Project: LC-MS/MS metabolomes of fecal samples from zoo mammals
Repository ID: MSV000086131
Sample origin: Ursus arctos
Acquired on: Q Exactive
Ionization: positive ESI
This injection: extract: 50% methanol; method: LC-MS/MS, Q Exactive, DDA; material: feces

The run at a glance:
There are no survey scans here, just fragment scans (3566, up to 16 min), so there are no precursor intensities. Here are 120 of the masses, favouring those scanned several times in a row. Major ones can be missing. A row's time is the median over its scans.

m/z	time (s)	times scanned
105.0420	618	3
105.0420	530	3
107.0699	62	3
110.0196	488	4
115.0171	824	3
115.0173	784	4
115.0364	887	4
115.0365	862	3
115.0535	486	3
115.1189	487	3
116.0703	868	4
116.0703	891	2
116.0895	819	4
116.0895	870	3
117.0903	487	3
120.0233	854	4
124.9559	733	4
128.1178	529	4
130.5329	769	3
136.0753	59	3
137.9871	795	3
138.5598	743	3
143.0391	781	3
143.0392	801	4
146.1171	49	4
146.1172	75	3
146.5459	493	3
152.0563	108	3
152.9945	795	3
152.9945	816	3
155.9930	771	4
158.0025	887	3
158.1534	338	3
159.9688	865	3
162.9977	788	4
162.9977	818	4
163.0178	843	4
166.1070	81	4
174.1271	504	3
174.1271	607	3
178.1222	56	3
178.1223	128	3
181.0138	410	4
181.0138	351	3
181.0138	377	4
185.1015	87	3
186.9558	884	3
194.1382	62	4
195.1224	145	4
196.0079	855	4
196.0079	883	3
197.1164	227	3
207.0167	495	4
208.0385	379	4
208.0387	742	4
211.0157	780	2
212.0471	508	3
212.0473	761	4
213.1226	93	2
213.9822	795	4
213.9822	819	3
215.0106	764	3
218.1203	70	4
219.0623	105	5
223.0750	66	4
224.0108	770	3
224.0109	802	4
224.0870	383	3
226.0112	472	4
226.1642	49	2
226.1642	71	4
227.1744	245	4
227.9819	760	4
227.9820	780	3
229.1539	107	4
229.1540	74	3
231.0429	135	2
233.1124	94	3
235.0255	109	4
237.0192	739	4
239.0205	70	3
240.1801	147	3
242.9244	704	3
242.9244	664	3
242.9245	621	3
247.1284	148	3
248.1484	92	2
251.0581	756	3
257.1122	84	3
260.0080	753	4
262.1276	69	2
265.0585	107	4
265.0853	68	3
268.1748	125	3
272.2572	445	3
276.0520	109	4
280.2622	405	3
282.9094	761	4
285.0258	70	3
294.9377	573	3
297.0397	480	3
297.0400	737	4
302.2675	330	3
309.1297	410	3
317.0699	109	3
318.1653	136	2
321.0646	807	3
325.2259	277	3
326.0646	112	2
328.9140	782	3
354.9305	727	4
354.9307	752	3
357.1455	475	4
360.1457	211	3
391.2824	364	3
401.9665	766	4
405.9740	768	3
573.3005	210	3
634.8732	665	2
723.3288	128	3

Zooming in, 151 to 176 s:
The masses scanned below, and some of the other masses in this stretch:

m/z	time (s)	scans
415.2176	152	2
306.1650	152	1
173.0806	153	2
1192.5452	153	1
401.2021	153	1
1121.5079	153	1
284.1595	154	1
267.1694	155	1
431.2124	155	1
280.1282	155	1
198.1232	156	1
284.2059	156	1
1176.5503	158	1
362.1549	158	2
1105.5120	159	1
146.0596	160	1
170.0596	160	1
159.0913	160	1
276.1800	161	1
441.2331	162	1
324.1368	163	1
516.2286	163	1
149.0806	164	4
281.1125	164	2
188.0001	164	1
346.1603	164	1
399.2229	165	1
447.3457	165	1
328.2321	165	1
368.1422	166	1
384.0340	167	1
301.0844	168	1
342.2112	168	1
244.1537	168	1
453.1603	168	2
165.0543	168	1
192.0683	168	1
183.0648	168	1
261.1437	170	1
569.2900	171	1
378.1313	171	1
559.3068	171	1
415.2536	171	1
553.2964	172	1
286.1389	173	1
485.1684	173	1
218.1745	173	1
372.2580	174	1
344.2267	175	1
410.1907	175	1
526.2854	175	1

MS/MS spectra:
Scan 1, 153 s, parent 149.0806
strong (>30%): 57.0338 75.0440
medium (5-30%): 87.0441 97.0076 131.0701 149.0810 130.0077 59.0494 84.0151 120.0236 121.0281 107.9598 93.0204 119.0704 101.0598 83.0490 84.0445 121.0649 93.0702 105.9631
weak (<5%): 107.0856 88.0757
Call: Composition C6H13O4+; not identified further.
Peak formulas, by exact mass: 149.0810 = precursor; 131.0701 = C6H11O3+ (H2O lost); 119.0704 = C5H11O3+ (CH2O lost); 101.0598 = C5H9O2+ (CH4O2 lost); 87.0441 = C4H7O2+ (C2H6O2 lost); 83.0490 = C5H7O+; 75.0440 = C3H7O2+ (C3H6O2 lost); 59.0494 = C3H7O+ (C3H6O3 lost); 57.0338 = C3H5O+ (C3H8O3 lost)

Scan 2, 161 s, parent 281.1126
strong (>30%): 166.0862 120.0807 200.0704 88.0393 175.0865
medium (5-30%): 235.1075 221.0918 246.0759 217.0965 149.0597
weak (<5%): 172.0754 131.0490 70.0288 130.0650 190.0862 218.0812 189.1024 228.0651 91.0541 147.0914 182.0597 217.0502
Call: [M+H]+ of Asp-Phe (C13H16N2O5); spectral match. NC(CC(=O)O)C(O)=NC(Cc1ccccc1)C(=O)O.
Peak formulas, by exact mass: 246.0759 = C13H12NO4+ (H2O + NH3 lost); 235.1075 = C12H15N2O3+ (CH2O2 lost); 228.0651 = C13H10NO3+ (2 H2O + NH3 lost); 221.0918 = C11H13N2O3+ (*C(N)C(O)=NC(Cc1ccccc1)C(=O)O); 218.0812 = C12H12NO3+ (CH5NO2 lost); 217.0965 = C12H13N2O2+ (CH2O2 + H2O lost); 200.0704 = C12H10NO2+; 190.0862 = C11H12NO2+ (C2H5NO3 lost); 189.1024 = C11H13N2O+ (C2H4O4 lost); 182.0597 = C12H8NO+; 175.0865 = C10H11N2O+ (C3H6O4 lost); 172.0754 = C11H10NO+ (C2H7NO4 lost); 166.0862 = C9H12NO2+ (C4H5NO3 lost); 149.0597 = C9H9O2+ (*C(Cc1ccccc1)C(=O)O); 147.0914 = C9H11N2+ (C4H6O5 lost); 131.0490 = C9H7O+ (C4H10N2O4 lost); 130.0650 = C9H8N+ (C4H9NO5 lost); 120.0807 = C8H10N+ phenylalanine immonium; 91.0541 = C7H7+ benzyl/tropylium; 88.0393 = C3H6NO2+ (C10H11NO3 lost); 70.0288 = C3H4NO+

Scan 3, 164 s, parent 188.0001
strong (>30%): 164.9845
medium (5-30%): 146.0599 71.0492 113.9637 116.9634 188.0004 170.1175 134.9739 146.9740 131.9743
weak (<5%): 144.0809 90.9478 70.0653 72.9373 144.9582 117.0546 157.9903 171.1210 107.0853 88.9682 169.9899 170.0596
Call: Reads as inorganic or metal-containing ion.

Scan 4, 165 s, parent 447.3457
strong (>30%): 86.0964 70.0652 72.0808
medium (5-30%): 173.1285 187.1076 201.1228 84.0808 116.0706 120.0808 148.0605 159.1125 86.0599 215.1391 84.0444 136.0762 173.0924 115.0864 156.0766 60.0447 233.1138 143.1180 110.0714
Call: By mass alone: 173.1285 C8H17N2O2+, 173.0924 C7H13N2O3+, 159.1125 C7H15N2O2+, 156.0766 C6H10N3O2+, 148.0605 C5H10NO4+, 143.1180 C7H15N2O+, 136.0762 C8H10NO+, 120.0808 C8H10N+, 116.0706 C5H10NO2+, 115.0864 C5H11N2O+, 110.0714 C5H8N3+, 86.0964 C5H12N+, 86.0599 C4H8NO+, 84.0808 C5H10N+, 84.0444 C4H6NO+, 72.0808 C4H10N+, 70.0652 C4H8N+, 60.0447 C2H6NO+. Often a marker: 86.0964 (leucine or isoleucine immonium), 84.0808 (lysine or pipecolate immonium), 70.0652 (proline immonium); isomers are possible.

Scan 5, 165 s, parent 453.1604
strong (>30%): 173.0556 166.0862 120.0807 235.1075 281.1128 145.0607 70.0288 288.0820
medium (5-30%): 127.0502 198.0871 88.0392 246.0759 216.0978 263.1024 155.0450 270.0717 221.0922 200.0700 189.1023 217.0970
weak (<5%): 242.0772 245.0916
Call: C19H25N4O9+; most likely C19H24N4O9 as [M+H]+. No structure assigned. Likely class: Polypeptides.
Peak formulas, by exact mass: 288.0820 = C10H14N3O7+ (C9H11NO2 lost); 281.1128 = C13H17N2O5+ (C6H8N2O4 lost); 270.0717 = C10H12N3O6+ (C9H13NO3 lost); 263.1024 = C13H15N2O4+ (C6H10N2O5 lost); 246.0759 = C13H12NO4+; 245.0916 = C13H13N2O3+; 242.0772 = C9H12N3O5+; 235.1075 = C12H15N2O3+; 221.0922 = C11H13N2O3+; 217.0970 = C12H13N2O2+; 216.0978 = C8H14N3O4+; 200.0700 = C12H10NO2+; 198.0871 = C8H12N3O3+; 189.1023 = C11H13N2O+; 173.0556 = C6H9N2O4+; 166.0862 = C9H12NO2+; 155.0450 = C6H7N2O3+; 145.0607 = C5H9N2O3+; 127.0502 = C5H7N2O2+; 120.0807 = C8H10N+; 88.0392 = C3H6NO2+; 70.0288 = C3H4NO+
Possible structures for C19H24N4O9 [M+H]+ (probability): NC(CC(=O)O)C(=O)NCC(=O)NC(CC(=O)O)C(=O)NC(Cc1ccccc1)C(=O)O (in silico): 13%; NC(CC(=O)O)C(=O)NCC(=O)NC(CC(=O)NC(Cc1ccccc1)C(=O)O)C(=O)O (in silico): 3%; other: 84%

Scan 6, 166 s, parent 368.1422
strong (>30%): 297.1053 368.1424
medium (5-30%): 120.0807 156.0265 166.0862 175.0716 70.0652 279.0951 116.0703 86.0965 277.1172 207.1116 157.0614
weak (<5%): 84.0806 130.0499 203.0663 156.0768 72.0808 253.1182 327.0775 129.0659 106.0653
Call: By mass alone: 120.0807 C8H10N+, 116.0703 C5H10NO2+, 86.0965 C5H12N+, 70.0652 C4H8N+. Often a marker: 120.0807 (phenylalanine immonium); isomers are possible.

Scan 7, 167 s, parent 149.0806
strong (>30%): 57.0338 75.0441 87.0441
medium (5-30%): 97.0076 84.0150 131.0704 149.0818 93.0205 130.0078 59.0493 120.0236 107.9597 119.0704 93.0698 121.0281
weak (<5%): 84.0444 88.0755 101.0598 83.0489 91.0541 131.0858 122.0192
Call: Composition C6H13O4+; not identified further.
Peak formulas, by exact mass: 149.0818 = precursor; 131.0704 = C6H11O3+ (H2O lost); 119.0704 = C5H11O3+ (CH2O lost); 87.0441 = C4H7O2+ (C2H6O2 lost); 75.0441 = C3H7O2+ (C3H6O2 lost); 59.0493 = C3H7O+ (C3H6O3 lost); 57.0338 = C3H5O+ (C3H8O3 lost)

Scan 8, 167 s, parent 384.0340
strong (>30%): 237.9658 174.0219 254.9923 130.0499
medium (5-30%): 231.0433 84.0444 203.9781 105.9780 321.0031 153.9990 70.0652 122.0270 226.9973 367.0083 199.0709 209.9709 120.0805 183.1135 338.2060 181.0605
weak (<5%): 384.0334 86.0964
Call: Best ion formula, uncertain: C11H18N3O6S3+.
Peak formulas, by exact mass: 384.0334 = precursor; 367.0083 = C11H15N2O6S3+ (NH3 lost); 321.0031 = C10H13N2O4S3+ (CH5NO2 lost); 254.9923 = C6H11N2O3S3+ (C5H7NO3 lost); 237.9658 = C6H8NO3S3+ (C5H10N2O3 lost); 231.0433 = C8H11N2O4S+ (C3H7NO2S2 lost); 226.9973 = C5H11N2O2S3+ (C6H7NO4 lost); 203.9781 = C6H6NO3S2+ (C5H12N2O3S lost); 199.0709 = C8H11N2O4+ (C3H7NO2S3 lost); 183.1135 = C9H15N2O2+; 181.0605 = C8H9N2O3+; 174.0219 = C6H8NO3S+; 153.9990 = C3H8NO2S2+; 130.0499 = C5H8NO3+; 122.0270 = C3H8NO2S+; 120.0805 = C8H10N+; 84.0444 = C4H6NO+; 70.0652 = C4H8N+
Possible structures for C11H19N3O7S3 [M+H-H2O]+ (probability): NC(CCC(=O)NC(CSSSCC(N)C(=O)O)C(=O)O)C(=O)O (in silico): 9%; NC(CSSSCC(N)C(=O)NC(CCC(=O)O)C(=O)O)C(=O)O (in silico): 8%; other: 83%

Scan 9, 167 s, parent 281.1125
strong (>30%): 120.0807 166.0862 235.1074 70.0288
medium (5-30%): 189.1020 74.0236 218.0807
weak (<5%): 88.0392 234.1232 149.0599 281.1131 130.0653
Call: Composition C13H17N2O5+; not identified further. May be an in-source fragment.
Peak formulas, by exact mass: 281.1131 = precursor; 235.1074 = C12H15N2O3+ (CH2O2 lost); 218.0807 = C12H12NO3+ (CH5NO2 lost); 189.1020 = C11H13N2O+ (C2H4O4 lost); 166.0862 = C9H12NO2+ (C4H5NO3 lost); 120.0807 = C8H10N+ (C5H7NO5 lost); 74.0236 = C2H4NO2+; 70.0288 = C3H4NO+

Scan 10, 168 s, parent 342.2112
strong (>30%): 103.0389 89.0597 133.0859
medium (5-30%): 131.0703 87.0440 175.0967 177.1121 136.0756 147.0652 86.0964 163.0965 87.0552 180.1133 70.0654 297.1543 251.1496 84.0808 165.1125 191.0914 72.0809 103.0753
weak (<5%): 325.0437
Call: [M+NH4]+ of C14H28O8; a weak lead is CCOC(=O)COCCOCCOCCOCCOCCO or something close to it.
Peak formulas, by exact mass: 297.1543 = C12H25O8+ (C2H7N lost); 251.1496 = C11H23O6+ (C3H9NO2 lost); 177.1121 = C8H17O4+ (C6H15NO4 lost); 175.0967 = C8H15O4+; 165.1125 = C7H17O4+ (C7H15NO4 lost); 163.0965 = C7H15O4+ (C7H17NO4 lost); 147.0652 = C6H11O4+; 133.0859 = C6H13O3+; 131.0703 = C6H11O3+; 103.0753 = C5H11O2+; 103.0389 = C4H7O3+; 89.0597 = C4H9O2+; 87.0440 = C4H7O2+
Possible structures for C14H28O8 [M+NH4]+ (probability): CCOC(=O)COCCOCCOCCOCCOCCO: 42%; other: 58%

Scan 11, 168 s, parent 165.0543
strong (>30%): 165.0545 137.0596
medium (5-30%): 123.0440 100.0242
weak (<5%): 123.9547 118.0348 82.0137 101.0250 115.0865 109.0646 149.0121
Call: Composition C9H9O3+; not identified further. This scan alone may not settle the call.
Peak formulas, by exact mass: 165.0545 = precursor; 137.0596 = C8H9O2+ (CO lost); 123.0440 = C7H7O2+ (C2H2O lost)

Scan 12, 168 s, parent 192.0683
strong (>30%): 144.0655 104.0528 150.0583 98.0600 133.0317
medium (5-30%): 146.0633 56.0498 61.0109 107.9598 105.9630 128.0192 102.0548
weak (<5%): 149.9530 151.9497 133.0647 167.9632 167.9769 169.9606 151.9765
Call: Neutral formula C7H13NO3S ([M+H]+); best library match N-acetyl-dl-methionine, SMILES CSCCC(N=C(C)O)C(=O)O. Alternative with the same formula: CCCC(=O)NC(CS)C(=O)O.
Peak formulas, by exact mass: 150.0583 = C5H12NO2S+ (C2H2O lost); 146.0633 = C6H12NOS+ (CH2O2 lost); 144.0655 = C6H10NO3+ (CH4S lost); 133.0317 = C5H9O2S+ (C2H5NO lost); 104.0528 = C4H10NS+ (C3H4O3 lost); 102.0548 = C4H8NO2+ (C3H6OS lost); 98.0600 = C5H8NO+ (C2H6O2S lost); 61.0109 = C2H5S+ (C5H9NO3 lost); 56.0498 = C3H6N+ (C4H8O3S lost)

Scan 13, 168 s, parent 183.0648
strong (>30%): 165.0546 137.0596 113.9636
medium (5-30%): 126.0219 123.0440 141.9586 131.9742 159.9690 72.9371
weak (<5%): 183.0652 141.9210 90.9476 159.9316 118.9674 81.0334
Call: C9H11O4+; most likely C9H10O4 as [M+H]+. No structure assigned. This scan alone may not settle the call.
Peak formulas, by exact mass: 183.0652 = precursor; 165.0546 = C9H9O3+ (H2O lost); 137.0596 = C8H9O2+ (CH2O2 lost); 123.0440 = C7H7O2+ (C2H4O2 lost)
Possible structures for C9H10O4 [M+H]+ (probability): 3,5-Dihydroxyphenylpropionoic acid, O=C(O)CCc1cc(O)cc(O)c1: 26%; Dictyofuran A, Cc1cc2c(o1)CC(O)C(O)C2=O: 4%; other: 70%

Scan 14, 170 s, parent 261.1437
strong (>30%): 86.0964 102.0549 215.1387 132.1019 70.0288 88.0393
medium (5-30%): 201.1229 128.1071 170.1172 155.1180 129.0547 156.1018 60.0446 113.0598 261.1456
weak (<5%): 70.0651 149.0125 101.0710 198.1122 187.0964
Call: Level 3: related to the [M+H]+ ion of Serylleucine, CC(C)CC(NC(=O)C(N)CO)C(=O)O, with +C2H2O (+42.0106 Da). So [M+H]+ of C11H20N2O5. Treat the relationship as a lead only.
Peak formulas, by exact mass: 261.1456 = precursor; 215.1387 = C10H19N2O3+ (CH2O2 lost); 201.1229 = C9H17N2O3+ (C2H4O2 lost); 170.1172 = C9H16NO2+ (C2H5NO3 lost); 155.1180 = C8H15N2O+ (C3H6O4 lost); 132.1019 = C6H14NO2+ (C5H7NO3 lost); 128.1071 = C7H14NO+ (C4H7NO4 lost); 102.0549 = C4H8NO2+ (C7H13NO3 lost); 86.0964 = C5H12N+ (C6H9NO5 lost); 70.0651 = C4H8N+ (C7H13NO5 lost); 70.0288 = C3H4NO+ (C8H17NO4 lost); 60.0446 = C2H6NO+

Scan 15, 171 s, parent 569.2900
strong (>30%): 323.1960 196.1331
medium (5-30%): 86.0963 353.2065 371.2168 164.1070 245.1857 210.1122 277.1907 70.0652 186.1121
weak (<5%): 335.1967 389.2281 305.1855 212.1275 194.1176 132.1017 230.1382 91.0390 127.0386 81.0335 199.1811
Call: Losses from the precursor: C12H20O10 to 245.1857. By mass alone: 164.1070 C10H14NO+, 86.0963 C5H12N+, 70.0652 C4H8N+. Often a marker: 86.0963 (leucine or isoleucine immonium); isomers are possible.

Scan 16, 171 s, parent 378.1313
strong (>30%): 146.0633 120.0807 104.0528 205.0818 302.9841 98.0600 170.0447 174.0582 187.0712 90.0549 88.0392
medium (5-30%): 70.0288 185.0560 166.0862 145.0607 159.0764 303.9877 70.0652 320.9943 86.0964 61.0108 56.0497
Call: Ranked ion formulas (unconfirmed): C14H24N3O7S+ 0.72. The first would be C14H23N3O7S as [M+H]+. If C14H24N3O7S+: peaks explained: 205.0818 C7H13N2O5+, 187.0712 C7H11N2O4+, 185.0560 C7H9N2O4+, 174.0582 C7H12NO2S+, 170.0447 C7H8NO4+, 166.0862 C9H12NO2+, 159.0764 C6H11N2O3+, 146.0633 C6H12NOS+, 145.0607 C5H9N2O3+, 120.0807 C8H10N+, 104.0528 C4H10NS+, 98.0600 C5H8NO+, 90.0549 C3H8NO2+, 88.0392 C3H6NO2+, 86.0964 C5H12N+, 70.0652 C4H8N+, 70.0288 C3H4NO+, 61.0108 C2H5S+, 56.0497 C3H6N+.

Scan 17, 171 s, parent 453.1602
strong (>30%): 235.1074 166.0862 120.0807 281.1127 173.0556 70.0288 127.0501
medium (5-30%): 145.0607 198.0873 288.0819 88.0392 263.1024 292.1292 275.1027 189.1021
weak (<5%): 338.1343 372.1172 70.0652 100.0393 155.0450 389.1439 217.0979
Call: C19H25N4O9+; most likely C19H24N4O9 as [M+H]+. No structure assigned. Likely class: Polypeptides.
Peak formulas, by exact mass: 338.1343 = C15H20N3O6+ (C4H5NO3 lost); 292.1292 = C14H18N3O4+ (C5H7NO5 lost); 288.0819 = C10H14N3O7+ (C9H11NO2 lost); 281.1127 = C13H17N2O5+ (C6H8N2O4 lost); 275.1027 = C14H15N2O4+ (C5H10N2O5 lost); 263.1024 = C13H15N2O4+ (C6H10N2O5 lost); 235.1074 = C12H15N2O3+; 198.0873 = C8H12N3O3+; 189.1021 = C11H13N2O+; 173.0556 = C6H9N2O4+; 166.0862 = C9H12NO2+; 145.0607 = C5H9N2O3+; 127.0501 = C5H7N2O2+; 120.0807 = C8H10N+; 100.0393 = C4H6NO2+; 88.0392 = C3H6NO2+; 70.0652 = C4H8N+; 70.0288 = C3H4NO+
Possible structures for C19H24N4O9 [M+H]+ (probability): NC(CC(=O)O)C(=O)NCC(=O)NC(CC(=O)O)C(=O)NC(Cc1ccccc1)C(=O)O (in silico): 13%; NC(CC(=O)O)C(=O)NCC(=O)NC(CC(=O)NC(Cc1ccccc1)C(=O)O)C(=O)O (in silico): 3%; other: 84%

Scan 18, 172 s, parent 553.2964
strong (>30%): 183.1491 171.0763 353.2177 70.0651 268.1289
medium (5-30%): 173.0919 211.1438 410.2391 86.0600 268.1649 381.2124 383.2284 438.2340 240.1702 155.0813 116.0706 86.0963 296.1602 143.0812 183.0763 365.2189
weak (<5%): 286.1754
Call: C25H41N6O8+; most likely C25H40N6O8 as [M+H]+. No structure assigned.
Peak formulas, by exact mass: 438.2340 = C20H32N5O6+ (C5H9NO2 lost); 410.2391 = C19H32N5O5+ (C6H9NO3 lost); 383.2284 = C18H31N4O5+ (C7H10N2O3 lost); 381.2124 = C18H29N4O5+ (C7H12N2O3 lost); 365.2189 = C18H29N4O4+ (C7H12N2O4 lost); 296.1602 = C14H22N3O4+; 286.1754 = C13H24N3O4+; 268.1649 = C13H22N3O3+; 268.1289 = C12H18N3O4+; 240.1702 = C12H22N3O2+; 211.1438 = C11H19N2O2+; 183.1491 = C10H19N2O+; 183.0763 = C8H11N2O3+; 173.0919 = C7H13N2O3+; 171.0763 = C7H11N2O3+; 155.0813 = C7H11N2O2+; 143.0812 = C6H11N2O2+; 116.0706 = C5H10NO2+; 86.0963 = C5H12N+; 86.0600 = C4H8NO+; 70.0651 = C4H8N+

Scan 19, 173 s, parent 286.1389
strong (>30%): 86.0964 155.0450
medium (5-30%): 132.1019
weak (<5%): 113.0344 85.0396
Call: C12H20N3O5+; most likely C12H19N3O5 as [M+H]+. No structure assigned. Likely class: Carboxylic acids and derivatives.
Peak formulas, by exact mass: 155.0450 = C6H7N2O3+ (C6H13NO2 lost); 132.1019 = C6H14NO2+ (C6H6N2O3 lost); 113.0344 = C4H5N2O2+ (C8H15NO3 lost); 86.0964 = C5H12N+
Possible structures for C12H19N3O5 [M+H]+ (probability): CC(C)CC(NC(=O)CCC1NC(=O)NC1=O)C(=O)O: 26%; other: 74%

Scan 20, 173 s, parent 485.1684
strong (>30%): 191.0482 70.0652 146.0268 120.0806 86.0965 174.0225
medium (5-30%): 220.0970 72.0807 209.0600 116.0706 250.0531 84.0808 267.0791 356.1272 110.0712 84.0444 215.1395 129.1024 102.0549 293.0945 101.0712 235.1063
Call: Ranked ion formulas (unconfirmed): C20H29N4O8S+ 0.17. Losses from the precursor: C5H7NO3 to 356.1272. By mass alone: 129.1024 C6H13N2O+, 120.0806 C8H10N+, 116.0706 C5H10NO2+, 110.0712 C5H8N3+, 102.0549 C4H8NO2+, 101.0712 C4H9N2O+, 86.0965 C5H12N+, 84.0808 C5H10N+, 84.0444 C4H6NO+, 72.0807 C4H10N+, 70.0652 C4H8N+. Often a marker: 120.0806 (phenylalanine immonium), 110.0712 (histidine immonium), 86.0965 (leucine or isoleucine immonium); isomers are possible.

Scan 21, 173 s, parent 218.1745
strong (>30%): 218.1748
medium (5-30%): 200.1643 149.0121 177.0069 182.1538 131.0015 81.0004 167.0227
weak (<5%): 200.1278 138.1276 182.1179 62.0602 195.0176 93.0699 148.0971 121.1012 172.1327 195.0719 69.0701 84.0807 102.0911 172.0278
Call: Tentatively 9-(2-hydroxyethylamino)nonanoic acid, O=C(O)CCCCCCCCNCCO (C11H23NO3, [M+H]+).

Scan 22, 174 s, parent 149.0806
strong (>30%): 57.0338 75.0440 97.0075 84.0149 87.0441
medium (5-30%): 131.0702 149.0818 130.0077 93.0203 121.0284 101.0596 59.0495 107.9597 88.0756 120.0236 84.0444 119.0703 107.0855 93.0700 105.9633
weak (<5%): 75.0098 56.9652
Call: Composition C6H13O4+; not identified further.
Peak formulas, by exact mass: 149.0818 = precursor; 131.0702 = C6H11O3+ (H2O lost); 119.0703 = C5H11O3+ (CH2O lost); 101.0596 = C5H9O2+ (CH4O2 lost); 87.0441 = C4H7O2+ (C2H6O2 lost); 75.0440 = C3H7O2+ (C3H6O2 lost); 59.0495 = C3H7O+ (C3H6O3 lost); 57.0338 = C3H5O+ (C3H8O3 lost)

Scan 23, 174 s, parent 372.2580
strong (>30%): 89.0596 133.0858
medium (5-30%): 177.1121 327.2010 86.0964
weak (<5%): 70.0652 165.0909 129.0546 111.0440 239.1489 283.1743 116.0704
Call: C16H38NO8+; most likely C16H34O8 as [M+NH4]+. No structure assigned.
Peak formulas, by exact mass: 327.2010 = C14H31O8+ (C2H7N lost); 177.1121 = C8H17O4+; 133.0858 = C6H13O3+; 89.0596 = C4H9O2+

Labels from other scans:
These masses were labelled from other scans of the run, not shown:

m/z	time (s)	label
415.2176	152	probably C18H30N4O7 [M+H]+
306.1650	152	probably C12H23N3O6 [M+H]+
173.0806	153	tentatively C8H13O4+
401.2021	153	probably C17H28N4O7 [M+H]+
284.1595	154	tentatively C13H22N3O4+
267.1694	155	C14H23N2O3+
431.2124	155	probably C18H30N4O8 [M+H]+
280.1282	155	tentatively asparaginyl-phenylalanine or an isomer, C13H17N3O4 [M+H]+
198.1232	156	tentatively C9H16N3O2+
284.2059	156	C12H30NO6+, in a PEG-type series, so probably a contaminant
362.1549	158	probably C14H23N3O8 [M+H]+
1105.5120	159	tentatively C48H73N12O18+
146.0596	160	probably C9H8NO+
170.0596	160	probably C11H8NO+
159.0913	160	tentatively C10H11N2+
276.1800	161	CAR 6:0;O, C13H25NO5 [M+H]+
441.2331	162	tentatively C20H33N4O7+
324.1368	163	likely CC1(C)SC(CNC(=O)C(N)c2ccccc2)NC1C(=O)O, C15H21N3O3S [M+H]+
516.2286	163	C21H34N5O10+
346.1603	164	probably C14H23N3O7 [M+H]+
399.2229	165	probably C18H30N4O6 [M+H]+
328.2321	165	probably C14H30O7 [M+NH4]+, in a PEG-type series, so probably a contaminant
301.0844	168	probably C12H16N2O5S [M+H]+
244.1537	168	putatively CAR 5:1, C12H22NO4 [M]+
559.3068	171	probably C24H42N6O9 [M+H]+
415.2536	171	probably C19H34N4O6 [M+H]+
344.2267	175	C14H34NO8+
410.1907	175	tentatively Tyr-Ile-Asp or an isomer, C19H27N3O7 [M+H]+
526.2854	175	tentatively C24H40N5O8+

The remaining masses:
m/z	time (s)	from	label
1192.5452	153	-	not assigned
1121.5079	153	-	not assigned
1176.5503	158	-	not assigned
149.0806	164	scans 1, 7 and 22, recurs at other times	C6H13O4+ (perhaps background, or a peak's tail)
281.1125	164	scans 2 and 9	putatively Asp-Phe, C13H16N2O5 [M+H]+
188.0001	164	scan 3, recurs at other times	probably an inorganic or metal-containing ion (perhaps background, or a peak's tail)
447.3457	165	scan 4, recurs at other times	not assigned (perhaps background, or a peak's tail)
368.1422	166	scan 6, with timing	probably [M+Na]+ of the molecule that gives 346.1603 (C14H23N3O7)
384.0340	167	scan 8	tentatively C11H18N3O6S3+
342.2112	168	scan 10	tentatively CCOC(=O)COCCOCCOCCOCCOCCO or an isomer, C14H28O8 [M+NH4]+, usually a lab contaminant
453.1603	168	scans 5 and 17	probably C19H24N4O9 [M+H]+
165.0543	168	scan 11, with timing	probably [M+H-H2O]+ of the molecule that gives 183.0648 (C9H10O4)
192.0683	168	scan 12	putatively N-acetyl-dl-methionine or an isomer, C7H13NO3S [M+H]+
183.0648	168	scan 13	probably C9H10O4 [M+H]+
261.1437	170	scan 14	probably C11H20N2O5 [M+H]+
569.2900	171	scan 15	not assigned
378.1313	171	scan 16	not assigned
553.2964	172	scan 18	probably C25H40N6O8 [M+H]+
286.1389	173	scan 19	probably C12H19N3O5 [M+H]+
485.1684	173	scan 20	not assigned
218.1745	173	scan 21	tentatively 9-(2-hydroxyethylamino)nonanoic acid, C11H23NO3 [M+H]+
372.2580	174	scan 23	probably C16H34O8 [M+NH4]+, in a PEG-type series, so probably a contaminant

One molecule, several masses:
- At 164 s, 2 masses probably come from one molecule, C14H23N3O7: 346.1603 [M+H]+ and 368.1422 [M+Na]+.
- At 168 s, 2 masses probably come from one molecule, C9H10O4: 183.0648 [M+H]+ and 165.0543 [M+H-H2O]+.